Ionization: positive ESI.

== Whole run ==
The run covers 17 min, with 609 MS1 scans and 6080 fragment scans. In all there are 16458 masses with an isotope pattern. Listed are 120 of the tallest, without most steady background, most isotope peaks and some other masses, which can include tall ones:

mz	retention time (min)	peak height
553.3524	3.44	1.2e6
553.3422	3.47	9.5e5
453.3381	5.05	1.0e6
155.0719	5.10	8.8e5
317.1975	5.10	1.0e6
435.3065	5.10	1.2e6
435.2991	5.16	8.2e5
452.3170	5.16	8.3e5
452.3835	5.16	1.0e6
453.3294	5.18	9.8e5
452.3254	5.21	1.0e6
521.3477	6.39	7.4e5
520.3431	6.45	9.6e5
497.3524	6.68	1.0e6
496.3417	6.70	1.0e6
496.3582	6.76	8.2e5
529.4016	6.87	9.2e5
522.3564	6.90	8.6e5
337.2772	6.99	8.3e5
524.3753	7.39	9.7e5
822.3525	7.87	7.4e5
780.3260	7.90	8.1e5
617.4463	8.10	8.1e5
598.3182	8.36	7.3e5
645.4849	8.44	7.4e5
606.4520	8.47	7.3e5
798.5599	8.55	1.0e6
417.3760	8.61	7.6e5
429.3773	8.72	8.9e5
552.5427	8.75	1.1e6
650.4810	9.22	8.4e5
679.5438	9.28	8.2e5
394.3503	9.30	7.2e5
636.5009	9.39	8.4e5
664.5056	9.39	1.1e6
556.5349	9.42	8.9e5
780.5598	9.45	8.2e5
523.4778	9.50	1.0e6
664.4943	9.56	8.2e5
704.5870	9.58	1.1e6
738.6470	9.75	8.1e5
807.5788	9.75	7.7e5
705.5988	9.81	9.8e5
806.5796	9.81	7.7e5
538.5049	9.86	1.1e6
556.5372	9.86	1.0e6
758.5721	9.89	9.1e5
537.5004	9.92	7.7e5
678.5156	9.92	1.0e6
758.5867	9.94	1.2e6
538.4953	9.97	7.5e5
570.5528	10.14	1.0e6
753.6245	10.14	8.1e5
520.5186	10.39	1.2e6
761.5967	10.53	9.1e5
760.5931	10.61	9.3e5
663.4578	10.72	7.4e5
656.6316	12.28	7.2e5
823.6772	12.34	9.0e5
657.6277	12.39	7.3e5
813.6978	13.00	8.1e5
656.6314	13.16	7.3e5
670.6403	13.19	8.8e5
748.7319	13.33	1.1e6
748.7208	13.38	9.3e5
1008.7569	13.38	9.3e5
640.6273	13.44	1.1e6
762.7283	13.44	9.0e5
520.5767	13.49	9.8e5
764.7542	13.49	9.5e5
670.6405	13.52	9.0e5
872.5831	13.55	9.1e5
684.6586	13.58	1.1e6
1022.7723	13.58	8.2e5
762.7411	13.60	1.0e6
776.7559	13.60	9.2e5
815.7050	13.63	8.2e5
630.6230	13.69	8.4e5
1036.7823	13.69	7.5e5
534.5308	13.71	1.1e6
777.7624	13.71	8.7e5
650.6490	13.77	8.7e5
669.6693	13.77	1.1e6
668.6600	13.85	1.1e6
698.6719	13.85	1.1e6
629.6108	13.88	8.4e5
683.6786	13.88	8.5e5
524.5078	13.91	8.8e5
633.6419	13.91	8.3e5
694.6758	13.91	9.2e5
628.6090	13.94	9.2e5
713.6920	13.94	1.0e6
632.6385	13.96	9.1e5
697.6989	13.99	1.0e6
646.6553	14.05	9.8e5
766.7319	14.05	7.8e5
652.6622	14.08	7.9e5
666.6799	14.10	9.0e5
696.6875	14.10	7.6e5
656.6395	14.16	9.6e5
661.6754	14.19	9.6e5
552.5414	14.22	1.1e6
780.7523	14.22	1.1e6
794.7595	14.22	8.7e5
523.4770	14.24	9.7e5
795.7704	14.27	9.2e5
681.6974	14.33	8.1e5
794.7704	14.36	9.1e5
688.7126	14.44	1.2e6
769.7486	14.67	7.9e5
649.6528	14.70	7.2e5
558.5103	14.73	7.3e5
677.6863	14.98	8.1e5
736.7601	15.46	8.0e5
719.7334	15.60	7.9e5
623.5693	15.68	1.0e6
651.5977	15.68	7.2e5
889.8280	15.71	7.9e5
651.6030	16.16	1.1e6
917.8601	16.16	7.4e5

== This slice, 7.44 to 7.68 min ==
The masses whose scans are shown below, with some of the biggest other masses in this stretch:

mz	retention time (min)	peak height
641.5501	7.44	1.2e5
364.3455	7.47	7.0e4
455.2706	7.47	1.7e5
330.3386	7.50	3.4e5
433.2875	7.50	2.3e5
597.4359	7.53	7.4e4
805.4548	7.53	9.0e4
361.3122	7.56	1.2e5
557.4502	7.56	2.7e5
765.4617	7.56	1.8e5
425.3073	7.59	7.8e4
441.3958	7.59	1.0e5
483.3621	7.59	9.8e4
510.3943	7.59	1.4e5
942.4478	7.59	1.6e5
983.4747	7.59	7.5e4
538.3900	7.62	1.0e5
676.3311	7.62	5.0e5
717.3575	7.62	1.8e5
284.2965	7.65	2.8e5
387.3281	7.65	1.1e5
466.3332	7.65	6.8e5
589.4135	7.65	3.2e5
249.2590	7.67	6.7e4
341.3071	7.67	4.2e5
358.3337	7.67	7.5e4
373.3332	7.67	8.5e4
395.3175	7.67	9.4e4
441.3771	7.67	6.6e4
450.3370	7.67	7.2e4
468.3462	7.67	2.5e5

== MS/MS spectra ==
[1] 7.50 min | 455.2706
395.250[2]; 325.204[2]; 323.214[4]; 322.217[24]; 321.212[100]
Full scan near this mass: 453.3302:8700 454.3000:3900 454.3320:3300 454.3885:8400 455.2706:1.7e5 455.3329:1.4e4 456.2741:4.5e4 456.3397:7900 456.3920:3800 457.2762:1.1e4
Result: Ion formula C28H36N2NaO2+; adduct and structure open. This ion alone may not settle the call. Some main peaks are unassigned, so the spectrum may be mixed.

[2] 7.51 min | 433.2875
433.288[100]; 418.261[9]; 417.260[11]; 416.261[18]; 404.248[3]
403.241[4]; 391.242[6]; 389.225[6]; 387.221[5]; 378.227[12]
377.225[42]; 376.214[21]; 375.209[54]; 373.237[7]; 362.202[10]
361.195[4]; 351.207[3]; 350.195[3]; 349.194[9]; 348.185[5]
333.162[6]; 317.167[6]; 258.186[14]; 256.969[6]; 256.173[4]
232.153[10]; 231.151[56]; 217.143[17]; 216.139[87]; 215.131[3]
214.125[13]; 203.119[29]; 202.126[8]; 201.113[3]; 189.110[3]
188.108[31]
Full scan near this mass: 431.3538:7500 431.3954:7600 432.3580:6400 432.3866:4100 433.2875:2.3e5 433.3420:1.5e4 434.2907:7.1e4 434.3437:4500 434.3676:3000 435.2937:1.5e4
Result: Likely CCOc1ccc2c(c1)C(C)=CC(C)(C)N2c1cc(OCC)cc2c1NC(C)(C)C=C2C (C28H36N2O2, [M+H]+).
Structure candidates for C28H36N2O2 [M+H]+, most likely first: CCOc1ccc2c(c1)C(C)=CC(C)(C)N2c1cc(OCC)cc2c1NC(C)(C)C=C2C (0.72); something else (0.28)
Peak assignments: 188.108 = C12H14NO+; 203.119 = C12H15N2O+; 216.139 = C14H18NO+; 231.151 = C14H19N2O+; 258.186 = C17H24NO+; 317.167 = C21H21N2O+; 333.162 = C21H21N2O2+; 349.194 = C22H25N2O2+ loss of C6H12; 362.202 = C23H26N2O2+•; 375.209 = C24H27N2O2+ loss of C4H10; 377.225 = C24H29N2O2+ loss of C4H8; 389.225 = C25H29N2O2+ loss of C3H8; 391.242 = C25H31N2O2+ loss of C3H6; 403.241 = C26H31N2O2+ loss of C2H6; 416.261 = C28H34NO2+ loss of NH3; 418.261 = C27H34N2O2+•; 433.288 = C28H37N2O2+ (precursor)

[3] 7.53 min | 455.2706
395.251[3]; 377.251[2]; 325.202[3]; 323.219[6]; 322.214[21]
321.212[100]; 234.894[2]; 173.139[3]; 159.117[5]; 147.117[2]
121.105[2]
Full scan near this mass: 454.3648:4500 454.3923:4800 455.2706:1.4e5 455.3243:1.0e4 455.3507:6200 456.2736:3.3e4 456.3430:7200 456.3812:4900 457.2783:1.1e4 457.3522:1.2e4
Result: Appears at about the same time as scan 2, and together they fit one molecule, C28H36N2O2, as [M+H]+ there and [M+Na]+ here. Tentatively CCOc1ccc2c(c1)C(C)=CC(C)(C)N2c1cc(OCC)cc2c1NC(C)(C)C=C2C (C28H36N2O2, [M+Na]+). This ion alone may not settle the call.
Peak assignments: 159.117 = C12H15+; 321.212 = C22H27NO+•

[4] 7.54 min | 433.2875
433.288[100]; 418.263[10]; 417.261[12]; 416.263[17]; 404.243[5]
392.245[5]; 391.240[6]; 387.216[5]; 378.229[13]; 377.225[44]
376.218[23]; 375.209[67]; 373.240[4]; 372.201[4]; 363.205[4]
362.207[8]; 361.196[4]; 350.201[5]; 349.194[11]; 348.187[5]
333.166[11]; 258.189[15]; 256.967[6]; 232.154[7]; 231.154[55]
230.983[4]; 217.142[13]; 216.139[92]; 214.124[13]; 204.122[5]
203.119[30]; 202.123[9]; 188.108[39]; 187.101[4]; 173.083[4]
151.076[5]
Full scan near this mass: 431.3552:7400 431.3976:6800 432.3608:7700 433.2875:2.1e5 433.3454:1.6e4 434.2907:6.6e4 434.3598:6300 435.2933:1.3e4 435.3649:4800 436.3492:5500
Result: Likely CCOc1ccc2c(c1)C(C)=CC(C)(C)N2c1cc(OCC)cc2c1NC(C)(C)C=C2C (C28H36N2O2, [M+H]+).
Structure candidates for C28H36N2O2 [M+H]+, most likely first: CCOc1ccc2c(c1)C(C)=CC(C)(C)N2c1cc(OCC)cc2c1NC(C)(C)C=C2C (0.71); something else (0.29)
Peak assignments: 151.076 = C9H11O2+; 188.108 = C12H14NO+; 202.123 = C13H16NO+; 203.119 = C12H15N2O+; 214.124 = C14H16NO+; 216.139 = C14H18NO+; 349.194 = C22H25N2O2+ loss of C6H12; 375.209 = C24H27N2O2+ loss of C4H10; 376.218 = C24H28N2O2+•; 377.225 = C24H29N2O2+ loss of C4H8; 391.240 = C25H31N2O2+ loss of C3H6; 418.263 = C27H34N2O2+•; 433.288 = C28H37N2O2+ (precursor)

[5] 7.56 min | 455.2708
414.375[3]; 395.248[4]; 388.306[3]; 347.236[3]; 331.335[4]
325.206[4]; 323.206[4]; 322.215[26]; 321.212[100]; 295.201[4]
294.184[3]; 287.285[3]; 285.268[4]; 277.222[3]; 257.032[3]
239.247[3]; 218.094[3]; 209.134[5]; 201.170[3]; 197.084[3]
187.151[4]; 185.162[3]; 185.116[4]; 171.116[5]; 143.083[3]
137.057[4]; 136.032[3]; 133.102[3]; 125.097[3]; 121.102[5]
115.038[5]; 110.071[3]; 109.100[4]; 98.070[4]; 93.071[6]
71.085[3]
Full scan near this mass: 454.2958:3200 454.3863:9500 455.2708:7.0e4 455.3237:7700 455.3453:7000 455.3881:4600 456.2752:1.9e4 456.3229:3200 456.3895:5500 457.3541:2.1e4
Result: Elutes with scan 2, and the two masses fit one molecule, C28H36N2O2, as [M+H]+ there and [M+Na]+ here. Tentatively CCOc1ccc2c(c1)C(C)=CC(C)(C)N2c1cc(OCC)cc2c1NC(C)(C)C=C2C (C28H36N2O2, [M+Na]+). This ion alone may not settle the call.
Peak assignments: 93.071 = C7H9+; 121.102 = C9H13+; 171.116 = C13H15+; 209.134 = C16H17+; 321.212 = C22H27NO+•

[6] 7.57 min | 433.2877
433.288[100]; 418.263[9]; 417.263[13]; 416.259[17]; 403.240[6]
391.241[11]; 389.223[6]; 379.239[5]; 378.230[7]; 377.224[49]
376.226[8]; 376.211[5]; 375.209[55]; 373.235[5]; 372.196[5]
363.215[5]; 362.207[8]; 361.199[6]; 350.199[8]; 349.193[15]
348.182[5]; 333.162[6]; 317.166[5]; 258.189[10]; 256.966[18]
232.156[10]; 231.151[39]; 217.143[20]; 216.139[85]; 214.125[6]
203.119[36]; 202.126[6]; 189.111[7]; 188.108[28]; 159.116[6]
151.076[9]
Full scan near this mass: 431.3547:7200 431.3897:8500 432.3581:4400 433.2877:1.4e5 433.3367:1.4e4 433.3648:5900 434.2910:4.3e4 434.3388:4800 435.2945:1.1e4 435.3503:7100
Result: Likely CCOc1ccc2c(c1)C(C)=CC(C)(C)N2c1cc(OCC)cc2c1NC(C)(C)C=C2C (C28H36N2O2, [M+H]+). Class: Quinolines and derivatives.
Structure candidates for C28H36N2O2 [M+H]+, most likely first: CCOc1ccc2c(c1)C(C)=CC(C)(C)N2c1cc(OCC)cc2c1NC(C)(C)C=C2C (0.71); something else (0.29)
Peak assignments: 151.076 = C9H11O2+; 188.108 = C12H14NO+; 203.119 = C12H15N2O+; 216.139 = C14H18NO+; 231.151 = C14H19N2O+; 317.166 = C21H21N2O+; 333.162 = C21H21N2O2+; 349.193 = C22H25N2O2+ loss of C6H12; 375.209 = C24H27N2O2+ loss of C4H10; 377.224 = C24H29N2O2+ loss of C4H8; 379.239 = C24H31N2O2+ loss of C4H6; 389.223 = C25H29N2O2+ loss of C3H8; 391.241 = C25H31N2O2+ loss of C3H6; 403.240 = C26H31N2O2+ loss of C2H6; 416.259 = C28H34NO2+ loss of NH3; 418.263 = C27H34N2O2+•; 433.288 = C28H37N2O2+ (precursor)

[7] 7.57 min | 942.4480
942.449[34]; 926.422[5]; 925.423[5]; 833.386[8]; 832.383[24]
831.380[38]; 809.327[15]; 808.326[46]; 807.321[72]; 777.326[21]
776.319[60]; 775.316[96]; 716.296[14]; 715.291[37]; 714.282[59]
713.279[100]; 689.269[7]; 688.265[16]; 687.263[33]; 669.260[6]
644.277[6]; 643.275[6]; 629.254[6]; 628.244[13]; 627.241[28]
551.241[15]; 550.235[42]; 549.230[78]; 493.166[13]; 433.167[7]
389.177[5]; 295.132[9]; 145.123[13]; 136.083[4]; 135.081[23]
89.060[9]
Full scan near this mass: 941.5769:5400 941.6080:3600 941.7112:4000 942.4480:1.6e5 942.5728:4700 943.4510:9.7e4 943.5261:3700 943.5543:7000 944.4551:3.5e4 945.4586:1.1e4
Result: Low-mass fragments fit 145.123 C8H17O2+, 89.060 C4H9O2+.

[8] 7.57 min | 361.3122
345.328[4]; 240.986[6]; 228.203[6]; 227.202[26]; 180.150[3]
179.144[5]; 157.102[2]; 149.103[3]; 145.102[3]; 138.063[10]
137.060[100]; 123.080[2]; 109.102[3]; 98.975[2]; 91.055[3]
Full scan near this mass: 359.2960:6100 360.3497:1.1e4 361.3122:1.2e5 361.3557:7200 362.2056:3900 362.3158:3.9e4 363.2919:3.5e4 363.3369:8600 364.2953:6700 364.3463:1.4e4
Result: Candidate ion formulas, none certain: C24H41O2+ 0.81. Under C24H41O2+: assigned ions: 227.202 C14H27O2+, 179.144 C12H19O+, 137.060 C8H9O2+.

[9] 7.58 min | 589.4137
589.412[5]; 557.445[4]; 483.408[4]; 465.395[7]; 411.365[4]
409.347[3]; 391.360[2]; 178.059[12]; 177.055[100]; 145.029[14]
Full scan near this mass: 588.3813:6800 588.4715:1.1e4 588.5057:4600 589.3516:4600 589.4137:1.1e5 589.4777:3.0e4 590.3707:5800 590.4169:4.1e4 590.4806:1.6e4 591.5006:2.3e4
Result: Ion C35H57O7+, likely [M+H]+ of C35H56O7; structure open.
Structure candidates for C35H56O7 [M+H]+, most likely first: COc1cc(C=CC(=O)OCC2COC(=O)CCCCCCCCCCCCCCCCCCCCCO2)ccc1O (0.40); something else (0.60)
Peak assignments: 145.029 = C9H5O2+; 177.055 = C10H9O3+; 465.395 = C29H53O4+; 589.412 = C35H57O7+ (precursor)

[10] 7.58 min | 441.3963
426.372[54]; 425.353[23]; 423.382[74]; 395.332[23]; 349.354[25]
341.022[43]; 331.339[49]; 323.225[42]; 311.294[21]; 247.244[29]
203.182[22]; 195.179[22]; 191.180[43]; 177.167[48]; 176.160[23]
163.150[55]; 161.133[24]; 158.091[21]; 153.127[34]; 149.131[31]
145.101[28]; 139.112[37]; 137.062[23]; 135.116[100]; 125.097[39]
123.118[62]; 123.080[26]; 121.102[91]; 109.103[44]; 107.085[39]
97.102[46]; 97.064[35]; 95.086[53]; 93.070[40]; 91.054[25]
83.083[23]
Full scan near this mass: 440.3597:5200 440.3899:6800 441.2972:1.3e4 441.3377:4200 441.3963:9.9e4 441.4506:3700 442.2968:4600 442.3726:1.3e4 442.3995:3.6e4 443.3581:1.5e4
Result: Low-mass fragments fit 163.150 C12H19+, 161.133 C12H17+, 145.101 C11H13+, 125.097 C8H13O+, 121.102 C9H13+, 97.102 C7H13+, 95.086 C7H11+, 93.070 C7H9+, 91.054 C7H7+.

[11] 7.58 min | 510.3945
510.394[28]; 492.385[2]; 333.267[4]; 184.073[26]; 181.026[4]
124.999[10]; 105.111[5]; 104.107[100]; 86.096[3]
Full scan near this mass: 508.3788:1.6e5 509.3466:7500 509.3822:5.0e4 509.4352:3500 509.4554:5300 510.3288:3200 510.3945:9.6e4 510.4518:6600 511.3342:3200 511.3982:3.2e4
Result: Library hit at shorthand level: LPC O-18:0 | C26H56NO6P | [M+H]+.
Peak assignments: 104.107 = C5H14NO+; 181.026 = C5H10O5P+; 184.073 = C5H15NO4P+; 492.385 = C26H55NO5P+ loss of H2O; 510.394 = C26H57NO6P+ (precursor)

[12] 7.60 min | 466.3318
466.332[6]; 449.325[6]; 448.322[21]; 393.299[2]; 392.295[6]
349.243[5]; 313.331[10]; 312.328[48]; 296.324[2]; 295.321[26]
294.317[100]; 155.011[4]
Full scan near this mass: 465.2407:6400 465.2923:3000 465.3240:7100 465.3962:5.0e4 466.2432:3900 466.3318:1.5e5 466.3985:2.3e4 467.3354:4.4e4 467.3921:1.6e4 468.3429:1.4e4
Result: Ion C23H49NO6P+, likely [M+H]+ of C23H48NO6P; structure open. Class: Glycerophospholipids.
Structure candidates for C23H48NO6P [M+H]+, most likely first: CCCCCCCCC=CCCCCCCCCNCCOP(=O)(O)OCC(O)CO (in silico) (0.09); something else (0.91)
Peak assignments: 155.011 = C3H8O5P+; 294.317 = C20H40N+; 312.328 = C20H42NO+; 392.295 = C20H43NO4P+ loss of C3H6O2; 448.322 = C23H47NO5P+ loss of H2O; 466.332 = C23H49NO6P+ (precursor)

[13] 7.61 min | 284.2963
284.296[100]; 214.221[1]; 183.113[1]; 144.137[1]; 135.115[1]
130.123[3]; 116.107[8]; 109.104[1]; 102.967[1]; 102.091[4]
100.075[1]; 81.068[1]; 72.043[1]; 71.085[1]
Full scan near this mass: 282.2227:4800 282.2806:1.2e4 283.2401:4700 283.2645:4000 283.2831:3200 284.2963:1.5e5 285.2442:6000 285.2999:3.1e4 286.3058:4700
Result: Tentative composition C18H38NO+. This scan alone may not settle the call.
Peak assignments: 71.085 = C5H11+; 100.075 = C5H10NO+; 102.091 = C5H12NO+; 116.107 = C6H14NO+; 130.123 = C7H16NO+; 284.296 = C18H38NO+ (precursor)

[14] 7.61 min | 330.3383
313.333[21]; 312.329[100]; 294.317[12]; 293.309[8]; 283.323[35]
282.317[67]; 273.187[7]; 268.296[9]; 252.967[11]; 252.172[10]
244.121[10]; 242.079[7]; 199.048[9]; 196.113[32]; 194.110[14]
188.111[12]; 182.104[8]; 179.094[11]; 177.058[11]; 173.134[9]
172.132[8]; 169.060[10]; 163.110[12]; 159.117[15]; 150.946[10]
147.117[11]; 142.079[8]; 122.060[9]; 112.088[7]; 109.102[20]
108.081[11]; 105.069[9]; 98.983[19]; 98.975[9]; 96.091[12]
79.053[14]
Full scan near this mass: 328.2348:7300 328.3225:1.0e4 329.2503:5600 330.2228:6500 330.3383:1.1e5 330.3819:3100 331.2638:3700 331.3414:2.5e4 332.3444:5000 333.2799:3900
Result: Tentative composition C20H44NO2+.
Peak assignments: 109.102 = C8H13+; 282.317 = C19H40N+ loss of CH4O2; 294.317 = C20H40N+ loss of 2 H2O; 312.329 = C20H42NO+ loss of H2O

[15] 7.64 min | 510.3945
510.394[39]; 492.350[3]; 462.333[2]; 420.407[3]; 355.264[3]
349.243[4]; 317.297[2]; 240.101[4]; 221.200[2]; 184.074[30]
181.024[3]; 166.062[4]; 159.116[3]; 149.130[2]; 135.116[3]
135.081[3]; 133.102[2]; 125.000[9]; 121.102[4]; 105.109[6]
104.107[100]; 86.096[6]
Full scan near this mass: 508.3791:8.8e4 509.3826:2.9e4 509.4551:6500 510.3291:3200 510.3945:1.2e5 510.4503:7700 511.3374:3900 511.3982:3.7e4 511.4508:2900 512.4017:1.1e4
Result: Level 3: C26H56NO6P | [M+H]+ | LPC O-18:0 or isomer. Branching and the place of the chain on the backbone are not determined.
Peak assignments: 104.107 = C5H14NO+; 125.000 = C2H6O4P+; 184.074 = C5H15NO4P+; 240.101 = C8H19NO5P+; 510.394 = C26H57NO6P+ (precursor)

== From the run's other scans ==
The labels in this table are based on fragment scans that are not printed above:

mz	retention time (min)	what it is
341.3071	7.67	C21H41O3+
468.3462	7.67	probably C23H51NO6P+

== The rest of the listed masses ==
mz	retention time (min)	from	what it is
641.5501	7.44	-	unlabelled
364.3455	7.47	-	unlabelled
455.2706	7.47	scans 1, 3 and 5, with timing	probably [M+Na]+ of the molecule that gives 433.2875 (C28H36N2O2), usually a lab contaminant
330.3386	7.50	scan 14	tentatively C20H44NO2+
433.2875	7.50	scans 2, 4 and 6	likely CCOc1ccc2c(c1)C(C)=CC(C)(C)N2c1cc(OCC)cc2c1NC(C)(C)C=C2C, C28H36N2O2 [M+H]+, usually a lab contaminant
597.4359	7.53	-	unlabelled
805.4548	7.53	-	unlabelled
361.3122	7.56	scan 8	unlabelled
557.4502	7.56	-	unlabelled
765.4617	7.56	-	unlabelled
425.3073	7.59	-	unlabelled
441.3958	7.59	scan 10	unlabelled
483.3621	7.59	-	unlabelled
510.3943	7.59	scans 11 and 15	putatively LPC O-18:0, C26H56NO6P [M+H]+
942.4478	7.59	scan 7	unlabelled
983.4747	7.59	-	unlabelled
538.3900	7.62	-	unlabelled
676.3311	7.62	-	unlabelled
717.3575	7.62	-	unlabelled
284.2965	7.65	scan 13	tentatively C18H38NO+
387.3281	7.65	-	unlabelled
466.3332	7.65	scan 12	probably C23H48NO6P [M+H]+
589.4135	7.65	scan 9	probably C35H56O7 [M+H]+
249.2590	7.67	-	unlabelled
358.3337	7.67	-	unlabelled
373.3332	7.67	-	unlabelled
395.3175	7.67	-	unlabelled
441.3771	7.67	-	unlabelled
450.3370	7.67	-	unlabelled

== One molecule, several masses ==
- At 7.50 min, 2 masses probably come from one molecule, likely CCOc1ccc2c(c1)C(C)=CC(C)(C)N2c1cc(OCC)cc2c1NC(C)(C)C=C2C (C28H36N2O2), usually a lab contaminant: 433.2875 [M+H]+ and 455.2706 [M+Na]+.